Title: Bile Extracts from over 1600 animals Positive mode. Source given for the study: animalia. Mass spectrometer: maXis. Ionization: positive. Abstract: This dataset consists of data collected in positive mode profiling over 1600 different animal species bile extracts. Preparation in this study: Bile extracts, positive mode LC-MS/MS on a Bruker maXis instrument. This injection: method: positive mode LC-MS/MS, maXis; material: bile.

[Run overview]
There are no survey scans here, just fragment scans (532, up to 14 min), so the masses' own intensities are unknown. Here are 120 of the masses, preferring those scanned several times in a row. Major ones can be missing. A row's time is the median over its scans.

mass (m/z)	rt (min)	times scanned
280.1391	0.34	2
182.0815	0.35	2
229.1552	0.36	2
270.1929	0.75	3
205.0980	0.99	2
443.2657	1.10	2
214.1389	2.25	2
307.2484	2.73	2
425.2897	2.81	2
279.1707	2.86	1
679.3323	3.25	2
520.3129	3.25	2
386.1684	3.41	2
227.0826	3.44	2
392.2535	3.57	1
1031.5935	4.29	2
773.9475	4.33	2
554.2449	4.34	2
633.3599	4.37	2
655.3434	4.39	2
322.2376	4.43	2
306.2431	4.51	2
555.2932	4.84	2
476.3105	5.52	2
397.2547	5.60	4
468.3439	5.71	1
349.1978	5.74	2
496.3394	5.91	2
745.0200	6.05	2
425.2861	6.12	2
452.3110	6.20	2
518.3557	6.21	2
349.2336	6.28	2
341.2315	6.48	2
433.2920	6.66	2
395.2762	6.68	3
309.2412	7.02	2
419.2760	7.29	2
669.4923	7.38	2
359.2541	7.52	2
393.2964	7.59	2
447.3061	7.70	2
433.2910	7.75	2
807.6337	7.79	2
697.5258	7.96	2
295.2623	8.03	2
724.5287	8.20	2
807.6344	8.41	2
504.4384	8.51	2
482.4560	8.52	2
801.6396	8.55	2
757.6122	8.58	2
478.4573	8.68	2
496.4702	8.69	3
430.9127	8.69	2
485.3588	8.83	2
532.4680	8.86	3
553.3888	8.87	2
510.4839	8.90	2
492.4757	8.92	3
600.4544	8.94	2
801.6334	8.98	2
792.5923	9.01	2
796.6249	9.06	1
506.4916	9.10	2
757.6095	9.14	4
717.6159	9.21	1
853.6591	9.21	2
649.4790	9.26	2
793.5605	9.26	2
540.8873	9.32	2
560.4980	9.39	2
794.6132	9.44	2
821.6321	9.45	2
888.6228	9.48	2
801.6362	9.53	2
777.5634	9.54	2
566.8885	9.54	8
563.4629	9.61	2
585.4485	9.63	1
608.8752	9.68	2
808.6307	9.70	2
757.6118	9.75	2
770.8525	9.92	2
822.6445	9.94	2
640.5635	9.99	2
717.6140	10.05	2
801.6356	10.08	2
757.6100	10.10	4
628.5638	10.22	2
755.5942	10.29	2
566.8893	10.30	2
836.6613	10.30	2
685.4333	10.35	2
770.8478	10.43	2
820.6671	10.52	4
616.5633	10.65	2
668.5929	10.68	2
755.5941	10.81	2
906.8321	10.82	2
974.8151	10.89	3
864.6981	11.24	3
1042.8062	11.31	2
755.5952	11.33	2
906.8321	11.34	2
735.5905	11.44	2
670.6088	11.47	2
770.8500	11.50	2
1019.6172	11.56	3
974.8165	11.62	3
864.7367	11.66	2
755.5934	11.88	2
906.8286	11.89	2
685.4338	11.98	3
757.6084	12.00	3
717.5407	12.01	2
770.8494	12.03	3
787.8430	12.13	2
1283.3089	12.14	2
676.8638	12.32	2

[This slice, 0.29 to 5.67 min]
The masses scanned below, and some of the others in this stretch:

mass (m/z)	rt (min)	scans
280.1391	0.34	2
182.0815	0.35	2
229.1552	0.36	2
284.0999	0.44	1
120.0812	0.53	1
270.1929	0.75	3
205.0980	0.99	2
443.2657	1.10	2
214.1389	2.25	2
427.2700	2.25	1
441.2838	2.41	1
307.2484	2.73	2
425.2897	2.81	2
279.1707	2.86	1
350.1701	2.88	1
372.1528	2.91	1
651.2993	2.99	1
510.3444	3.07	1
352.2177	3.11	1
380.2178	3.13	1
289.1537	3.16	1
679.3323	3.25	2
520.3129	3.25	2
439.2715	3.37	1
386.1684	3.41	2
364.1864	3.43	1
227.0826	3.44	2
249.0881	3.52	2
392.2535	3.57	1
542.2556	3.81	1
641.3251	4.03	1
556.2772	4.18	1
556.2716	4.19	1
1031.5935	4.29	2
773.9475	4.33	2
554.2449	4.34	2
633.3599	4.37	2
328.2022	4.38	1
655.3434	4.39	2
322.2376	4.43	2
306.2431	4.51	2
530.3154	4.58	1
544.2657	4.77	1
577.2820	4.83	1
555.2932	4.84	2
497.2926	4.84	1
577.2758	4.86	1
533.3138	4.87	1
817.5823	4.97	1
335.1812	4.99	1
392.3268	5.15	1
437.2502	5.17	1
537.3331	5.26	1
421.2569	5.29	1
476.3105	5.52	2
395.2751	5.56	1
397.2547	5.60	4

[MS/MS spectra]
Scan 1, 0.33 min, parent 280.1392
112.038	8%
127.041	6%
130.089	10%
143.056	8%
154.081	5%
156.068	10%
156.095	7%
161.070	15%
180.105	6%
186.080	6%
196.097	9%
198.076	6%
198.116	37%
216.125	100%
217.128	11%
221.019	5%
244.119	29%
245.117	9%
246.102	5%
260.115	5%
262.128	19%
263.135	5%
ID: Ion formula probably C11H22NO7+. This scan alone may not settle the call.

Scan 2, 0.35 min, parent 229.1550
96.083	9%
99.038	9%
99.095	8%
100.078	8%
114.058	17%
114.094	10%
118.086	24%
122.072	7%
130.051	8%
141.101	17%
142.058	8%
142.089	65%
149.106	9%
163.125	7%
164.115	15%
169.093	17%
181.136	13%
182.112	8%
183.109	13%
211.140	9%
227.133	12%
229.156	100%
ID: Ion formula C11H21N2O3+; adduct and structure open. This scan alone may not settle the call.

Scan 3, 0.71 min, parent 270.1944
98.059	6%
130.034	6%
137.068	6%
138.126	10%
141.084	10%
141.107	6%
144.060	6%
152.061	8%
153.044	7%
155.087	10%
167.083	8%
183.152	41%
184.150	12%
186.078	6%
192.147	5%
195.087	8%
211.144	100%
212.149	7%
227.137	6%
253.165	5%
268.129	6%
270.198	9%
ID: [M+H]+ of C12H23N5O2; a weak lead is cyclo(L-Leu-Arg), CC(C)CC1NC(=O)C(CCCNC(=N)N)NC1=O or something close to it. (p = 0.51) Likely class: Carboxylic acids and derivatives. This scan alone may not settle the call.

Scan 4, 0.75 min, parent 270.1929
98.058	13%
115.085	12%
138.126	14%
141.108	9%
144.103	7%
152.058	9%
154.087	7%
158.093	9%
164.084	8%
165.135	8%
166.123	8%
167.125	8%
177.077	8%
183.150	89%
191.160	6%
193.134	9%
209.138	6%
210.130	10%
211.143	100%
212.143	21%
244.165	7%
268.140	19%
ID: [M+H]+ of C12H23N5O2; a weak lead is cyclo(L-Leu-Arg), CC(C)CC1NC(=O)C(CCCNC(=N)N)NC1=O or something close to it. (p = 0.57) Likely class: Carboxylic acids and derivatives. This scan alone may not settle the call.

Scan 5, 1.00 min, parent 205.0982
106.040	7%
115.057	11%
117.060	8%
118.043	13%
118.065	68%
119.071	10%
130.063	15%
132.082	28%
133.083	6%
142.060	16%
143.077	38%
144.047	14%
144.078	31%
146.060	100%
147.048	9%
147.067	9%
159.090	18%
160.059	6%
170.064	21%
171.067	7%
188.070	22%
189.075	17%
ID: Likely Tryptophan, NC(Cc1c[nH]c2ccccc12)C(=O)O (C11H12N2O2, [M+H]+). (p = 0.79). Likely class: Indoles and derivatives. This scan alone may not settle the call.
Structure candidates for C11H12N2O2 [M+H]+, most likely first: 0.79 Tryptophan, NC(Cc1c[nH]c2ccccc12)C(=O)O; 0.21 not listed

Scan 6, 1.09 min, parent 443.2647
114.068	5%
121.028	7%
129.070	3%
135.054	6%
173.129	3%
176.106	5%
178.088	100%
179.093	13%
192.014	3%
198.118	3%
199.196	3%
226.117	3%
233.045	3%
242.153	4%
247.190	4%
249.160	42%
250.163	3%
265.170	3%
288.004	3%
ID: C24H35N4O4+; most likely C24H34N4O4 as [M+H]+. No structure assigned.

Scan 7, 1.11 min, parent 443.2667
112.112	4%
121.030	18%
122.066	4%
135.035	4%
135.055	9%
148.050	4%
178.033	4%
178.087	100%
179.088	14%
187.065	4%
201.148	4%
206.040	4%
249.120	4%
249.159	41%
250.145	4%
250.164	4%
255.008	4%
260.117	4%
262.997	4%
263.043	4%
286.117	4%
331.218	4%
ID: C24H35N4O4+; most likely C24H34N4O4 as [M+H]+. No structure assigned. (p = 0.95).
Structure candidates for C24H34N4O4 [M+H]+, most likely first: 0.23 O=C(NCCCNCCCCNCCCNC(=O)c1ccccc1O)c1ccccc1O; 0.09 O=C(NCCCNCCCCNCCCNC(=O)c1ccc(O)cc1)c1ccc(O)cc1 (in silico); 0.68 not listed

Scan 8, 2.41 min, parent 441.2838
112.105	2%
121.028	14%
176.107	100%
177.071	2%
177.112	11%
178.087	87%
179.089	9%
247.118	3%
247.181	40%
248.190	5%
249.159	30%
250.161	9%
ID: C25H37N4O3+; most likely C25H36N4O3 as [M+H]+. No structure assigned. (p = 0.94) Likely class: Benzene and substituted derivatives.

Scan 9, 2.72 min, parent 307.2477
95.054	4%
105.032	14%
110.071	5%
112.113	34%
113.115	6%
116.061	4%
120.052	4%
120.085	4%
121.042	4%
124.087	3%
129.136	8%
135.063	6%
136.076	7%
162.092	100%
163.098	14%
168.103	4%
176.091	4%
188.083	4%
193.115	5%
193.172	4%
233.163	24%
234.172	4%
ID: C17H31N4O+; most likely C17H30N4O as [M+H]+. No structure assigned. (p = 0.93). Likely class: Benzene and substituted derivatives.
Structure candidates for C17H30N4O [M+H]+, most likely first: 0.18 N-[3-[4-(3-aminopropylamino)butylamino]propyl]benzamide, NCCCNCCCCNCCCNC(=O)c1ccccc1 (in silico); 0.82 not listed

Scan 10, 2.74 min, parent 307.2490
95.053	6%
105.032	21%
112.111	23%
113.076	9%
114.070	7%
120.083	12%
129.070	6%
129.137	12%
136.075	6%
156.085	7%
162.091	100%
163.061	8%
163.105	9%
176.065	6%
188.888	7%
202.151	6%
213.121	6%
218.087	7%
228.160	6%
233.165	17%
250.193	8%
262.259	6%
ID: C17H31N4O+; most likely C17H30N4O as [M+H]+. No structure assigned. (p = 0.80).
Structure candidates for C17H30N4O [M+H]+, most likely first: 0.21 N-[3-[4-(3-aminopropylamino)butylamino]propyl]benzamide, NCCCNCCCCNCCCNC(=O)c1ccccc1 (in silico); 0.79 not listed

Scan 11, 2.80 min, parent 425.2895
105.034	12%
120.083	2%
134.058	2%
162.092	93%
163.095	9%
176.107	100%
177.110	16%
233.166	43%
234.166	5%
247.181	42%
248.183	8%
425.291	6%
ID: C25H37N4O2+; most likely C25H36N4O2 as [M+H]+. No structure assigned. (p = 0.99). Likely class: Benzene and substituted derivatives.
Structure candidates for C25H36N4O2 [M+H]+, most likely first: 0.13 O=C(Cc1ccccc1)NCCCNCCCCNCCCNC(=O)c1ccccc1 (in silico); 0.87 not listed

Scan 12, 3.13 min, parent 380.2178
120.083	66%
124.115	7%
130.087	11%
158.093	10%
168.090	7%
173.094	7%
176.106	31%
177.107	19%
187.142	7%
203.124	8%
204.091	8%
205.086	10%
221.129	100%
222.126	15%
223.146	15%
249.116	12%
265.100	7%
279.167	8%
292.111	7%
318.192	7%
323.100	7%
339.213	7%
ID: [M+H]+ of C19H29N3O5; a weak lead is Thr-Leu-Phe, CC(C)CC(NC(=O)C(N)C(C)O)C(=O)NC(Cc1ccccc1)C(=O)O or something close to it. (p = 0.52). Likely class: Polypeptides. This scan alone may not settle the call.
Structure candidates for C19H29N3O5 [M+H]+, most likely first: 0.09 Thr-Leu-Phe, CC(C)CC(NC(=O)C(N)C(C)O)C(=O)NC(Cc1ccccc1)C(=O)O; 0.05 Thr-Phe-Leu, CC(C)CC(NC(=O)C(Cc1ccccc1)NC(=O)C(N)C(C)O)C(=O)O; 0.04 Thr-Phe-Ile, CCC(C)C(NC(=O)C(Cc1ccccc1)NC(=O)C(N)C(C)O)C(=O)O; 0.04 Thr-Ile-Phe, CCC(C)C(NC(=O)C(N)C(C)O)C(=O)NC(Cc1ccccc1)C(=O)O; 0.78 not listed

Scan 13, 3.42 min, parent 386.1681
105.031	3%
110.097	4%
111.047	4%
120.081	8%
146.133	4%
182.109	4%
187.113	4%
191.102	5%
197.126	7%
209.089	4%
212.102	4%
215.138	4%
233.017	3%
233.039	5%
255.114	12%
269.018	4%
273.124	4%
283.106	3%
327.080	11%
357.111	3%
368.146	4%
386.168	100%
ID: By mass alone: 120.081 C8H10N+, 110.097 C7H12N+. Possible markers: 120.081 (phenylalanine immonium).

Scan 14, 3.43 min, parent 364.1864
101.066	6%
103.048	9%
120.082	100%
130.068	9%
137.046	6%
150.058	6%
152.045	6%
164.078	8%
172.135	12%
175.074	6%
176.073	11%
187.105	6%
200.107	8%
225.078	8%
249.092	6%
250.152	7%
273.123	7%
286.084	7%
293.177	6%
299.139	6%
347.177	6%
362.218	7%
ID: Ion formula probably C21H27NNaO3+. Another ion of the same compound would help confirm this. Some main peaks are unassigned, so the spectrum may be mixed.

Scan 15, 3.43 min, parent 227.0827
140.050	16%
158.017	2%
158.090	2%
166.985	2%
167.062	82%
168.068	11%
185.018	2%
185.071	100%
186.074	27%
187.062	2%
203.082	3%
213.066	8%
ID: Likely methyl 9H-pyrido[3,4-b]indole-3-carboxylate, COC(=O)c1cc2c(cn1)[nH]c1ccccc12 (C13H10N2O2, [M+H]+). (p = 0.74). Likely class: Indoles and derivatives.
Structure candidates for C13H10N2O2 [M+H]+, most likely first: 0.74 methyl 9H-pyrido[3,4-b]indole-3-carboxylate, COC(=O)c1cc2c(cn1)[nH]c1ccccc12; 0.08 COC(=O)c1nccc2c1[nH]c1ccccc12; 0.18 not listed

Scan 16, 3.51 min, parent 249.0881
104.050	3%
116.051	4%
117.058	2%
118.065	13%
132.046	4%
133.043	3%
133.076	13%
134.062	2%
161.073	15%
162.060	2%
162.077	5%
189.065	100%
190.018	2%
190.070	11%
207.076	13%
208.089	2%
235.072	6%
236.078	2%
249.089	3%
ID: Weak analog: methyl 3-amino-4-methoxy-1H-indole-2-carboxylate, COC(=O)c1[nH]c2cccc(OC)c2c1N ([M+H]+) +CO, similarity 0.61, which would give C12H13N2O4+. Tentative formulas, best first: C12H13N2O4+, score 0.12. By mass alone: 118.065 C8H8N+.

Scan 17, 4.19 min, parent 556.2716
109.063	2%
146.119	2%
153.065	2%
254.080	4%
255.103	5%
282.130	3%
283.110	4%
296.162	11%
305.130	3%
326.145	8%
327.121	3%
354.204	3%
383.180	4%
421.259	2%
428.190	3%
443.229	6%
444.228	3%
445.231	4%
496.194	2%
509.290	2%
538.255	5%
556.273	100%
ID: Ion formula probably C26H45NNaO8S+. What was isolated is the M+2 isotope of that ion. (p = 0.59)

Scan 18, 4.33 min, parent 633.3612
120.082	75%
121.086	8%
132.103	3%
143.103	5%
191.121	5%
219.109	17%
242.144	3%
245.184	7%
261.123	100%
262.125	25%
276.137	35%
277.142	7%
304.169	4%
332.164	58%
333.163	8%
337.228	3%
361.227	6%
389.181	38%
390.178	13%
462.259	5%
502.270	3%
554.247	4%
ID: C31H49N6O8+; most likely C31H48N6O8 as [M+H]+. No structure assigned. (p = 0.97) Likely class: Polypeptides.

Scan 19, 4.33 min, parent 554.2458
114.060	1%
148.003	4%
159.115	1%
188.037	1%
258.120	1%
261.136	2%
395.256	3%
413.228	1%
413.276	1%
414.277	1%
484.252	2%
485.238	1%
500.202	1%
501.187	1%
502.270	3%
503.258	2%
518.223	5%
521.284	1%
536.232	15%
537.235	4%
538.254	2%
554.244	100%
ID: Ion formula probably C29H36N3O8+. This scan alone may not settle the call.

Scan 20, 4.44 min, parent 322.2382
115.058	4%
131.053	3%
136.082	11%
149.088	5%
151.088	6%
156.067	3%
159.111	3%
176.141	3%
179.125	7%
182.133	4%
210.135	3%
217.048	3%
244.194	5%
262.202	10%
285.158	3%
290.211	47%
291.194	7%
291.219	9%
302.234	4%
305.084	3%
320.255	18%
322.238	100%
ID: Ion formula probably C19H32NO3+. This scan alone may not settle the call. (p = 0.78)

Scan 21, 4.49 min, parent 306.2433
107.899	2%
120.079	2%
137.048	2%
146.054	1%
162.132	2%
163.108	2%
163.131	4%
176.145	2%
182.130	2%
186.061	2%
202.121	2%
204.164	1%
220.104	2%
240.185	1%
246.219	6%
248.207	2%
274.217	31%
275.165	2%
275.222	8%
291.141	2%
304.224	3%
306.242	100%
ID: Ion formula C19H32NO2+; adduct and structure open. This scan alone may not settle the call. (p = 0.98)

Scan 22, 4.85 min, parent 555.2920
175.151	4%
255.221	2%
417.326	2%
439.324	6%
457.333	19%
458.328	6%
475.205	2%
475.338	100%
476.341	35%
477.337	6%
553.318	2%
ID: [M+Na]+ of C27H48O8S; a weak lead is CC(CCCC(C)(O)COS(=O)(=O)O)C1CCC2C3C(O)CC4CC(O)CCC4(C)C3CC(O)C12C or something close to it. (p = 0.67) Likely class: Steroids and steroid derivatives. This scan alone may not settle the call.

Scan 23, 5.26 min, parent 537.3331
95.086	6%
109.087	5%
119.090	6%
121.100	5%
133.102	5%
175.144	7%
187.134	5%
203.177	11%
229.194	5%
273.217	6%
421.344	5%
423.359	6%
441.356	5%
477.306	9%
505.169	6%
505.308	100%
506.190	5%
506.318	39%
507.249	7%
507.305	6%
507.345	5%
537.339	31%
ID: Ion formula probably C26H51NO8P+. What was isolated is the M+1 isotope of that ion.

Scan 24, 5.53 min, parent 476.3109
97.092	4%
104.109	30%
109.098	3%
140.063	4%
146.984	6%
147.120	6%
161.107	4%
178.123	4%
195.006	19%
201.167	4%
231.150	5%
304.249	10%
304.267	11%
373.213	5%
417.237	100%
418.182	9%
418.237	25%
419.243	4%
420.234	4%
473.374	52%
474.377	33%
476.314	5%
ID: Tentatively the lipid LPC O-14:0 (C22H48NO6P, [M+Na]+). Some main peaks are unassigned, so the spectrum may be mixed.

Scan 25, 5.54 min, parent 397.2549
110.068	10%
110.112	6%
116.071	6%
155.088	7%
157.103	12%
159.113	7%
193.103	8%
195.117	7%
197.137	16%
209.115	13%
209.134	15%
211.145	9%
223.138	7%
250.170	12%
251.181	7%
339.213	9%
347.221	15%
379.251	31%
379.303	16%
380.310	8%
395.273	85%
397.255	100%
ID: Ion formula probably C20H38NaO6+. This scan alone may not settle the call.

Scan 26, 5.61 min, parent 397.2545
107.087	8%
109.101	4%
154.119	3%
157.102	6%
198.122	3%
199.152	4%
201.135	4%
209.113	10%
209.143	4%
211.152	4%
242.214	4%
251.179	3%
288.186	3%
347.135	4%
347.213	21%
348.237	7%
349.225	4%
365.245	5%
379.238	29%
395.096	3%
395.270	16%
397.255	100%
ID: Ion formula probably C20H38NaO6+. This scan alone may not settle the call.

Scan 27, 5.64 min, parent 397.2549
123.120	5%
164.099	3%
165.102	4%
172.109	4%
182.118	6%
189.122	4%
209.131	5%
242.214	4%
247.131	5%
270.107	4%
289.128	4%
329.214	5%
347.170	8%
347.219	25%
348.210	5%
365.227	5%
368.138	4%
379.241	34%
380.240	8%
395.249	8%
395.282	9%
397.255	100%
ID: Ion formula probably C20H38NaO6+. This scan alone may not settle the call.

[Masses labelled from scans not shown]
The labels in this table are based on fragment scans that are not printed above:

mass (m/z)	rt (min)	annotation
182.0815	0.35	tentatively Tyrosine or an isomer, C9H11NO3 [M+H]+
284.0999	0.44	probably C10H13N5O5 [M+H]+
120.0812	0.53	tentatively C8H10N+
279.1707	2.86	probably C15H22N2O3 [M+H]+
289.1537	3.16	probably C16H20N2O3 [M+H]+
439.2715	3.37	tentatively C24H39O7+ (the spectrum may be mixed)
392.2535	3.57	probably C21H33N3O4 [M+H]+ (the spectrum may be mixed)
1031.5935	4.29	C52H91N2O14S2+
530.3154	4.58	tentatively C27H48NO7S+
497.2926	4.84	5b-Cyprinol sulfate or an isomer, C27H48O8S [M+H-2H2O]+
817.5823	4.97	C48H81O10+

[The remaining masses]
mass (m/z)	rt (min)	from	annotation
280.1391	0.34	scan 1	tentatively C11H22NO7+
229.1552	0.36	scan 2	probably C11H21N2O3+
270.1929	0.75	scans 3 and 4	tentatively cyclo(L-Leu-Arg) or an isomer, C12H23N5O2 [M+H]+
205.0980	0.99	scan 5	likely Tryptophan, C11H12N2O2 [M+H]+
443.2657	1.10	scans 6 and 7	probably C24H34N4O4 [M+H]+
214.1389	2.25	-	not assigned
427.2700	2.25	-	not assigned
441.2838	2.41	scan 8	probably C25H36N4O3 [M+H]+
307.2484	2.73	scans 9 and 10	probably C17H30N4O [M+H]+
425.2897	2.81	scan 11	probably C25H36N4O2 [M+H]+
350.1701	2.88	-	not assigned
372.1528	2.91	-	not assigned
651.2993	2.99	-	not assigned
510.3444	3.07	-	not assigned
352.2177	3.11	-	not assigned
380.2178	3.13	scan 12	tentatively Thr-Leu-Phe or an isomer, C19H29N3O5 [M+H]+
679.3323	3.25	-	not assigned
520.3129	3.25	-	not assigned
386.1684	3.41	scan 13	not assigned
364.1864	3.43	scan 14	tentatively C21H27NNaO3+ (the spectrum may be mixed)
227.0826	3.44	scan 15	likely methyl 9H-pyrido[3,4-b]indole-3-carboxylate, C13H10N2O2 [M+H]+
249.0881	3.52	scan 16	not assigned
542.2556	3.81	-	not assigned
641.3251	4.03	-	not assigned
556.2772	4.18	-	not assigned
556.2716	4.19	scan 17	perhaps an isotope peak of C26H45NNaO8S+
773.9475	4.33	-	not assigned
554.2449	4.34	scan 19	tentatively C29H36N3O8+
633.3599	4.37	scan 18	probably C31H48N6O8 [M+H]+
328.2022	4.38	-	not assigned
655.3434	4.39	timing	probably [M+Na]+ of the molecule that gives 633.3599 (C31H48N6O8)
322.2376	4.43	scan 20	tentatively C19H32NO3+
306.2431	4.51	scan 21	probably C19H32NO2+
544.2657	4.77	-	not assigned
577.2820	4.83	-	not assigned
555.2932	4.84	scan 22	tentatively CC(CCCC(C)(O)COS(=O)(=O)O)C1CCC2C3C(O)CC4CC(O)CCC4(C)C3CC(O)C12C or an isomer, C27H48O8S [M+Na]+
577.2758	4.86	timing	probably [M+2Na-H]+ of the molecule that gives 555.2932 (C27H48O8S)
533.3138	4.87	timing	probably [M+H]+ of the molecule that gives 497.2926 (5b-Cyprinol sulfate or an isomer)
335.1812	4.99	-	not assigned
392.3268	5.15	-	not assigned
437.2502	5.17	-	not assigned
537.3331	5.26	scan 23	perhaps an isotope peak of C26H51NO8P+
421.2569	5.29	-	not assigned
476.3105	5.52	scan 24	tentatively LPC O-14:0, C22H48NO6P [M+Na]+ (the spectrum may be mixed)
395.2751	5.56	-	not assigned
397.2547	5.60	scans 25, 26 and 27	tentatively C20H38NaO6+

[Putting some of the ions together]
- At 4.37 min, 2 masses probably come from one molecule, C31H48N6O8: 633.3599 [M+H]+ and 655.3434 [M+Na]+.
- At 4.84 min, 2 masses probably come from one molecule, tentatively CC(CCCC(C)(O)COS(=O)(=O)O)C1CCC2C3C(O)CC4CC(O)CCC4(C)C3CC(O)C12C or an isomer (C27H48O8S): 555.2932 [M+Na]+ and 577.2758 [M+2Na-H]+.
- At 4.84 min, 2 masses probably come from one molecule, 5b-Cyprinol sulfate or an isomer (C27H48O8S): 497.2926 [M+H-2H2O]+ and 533.3138 [M+H]+.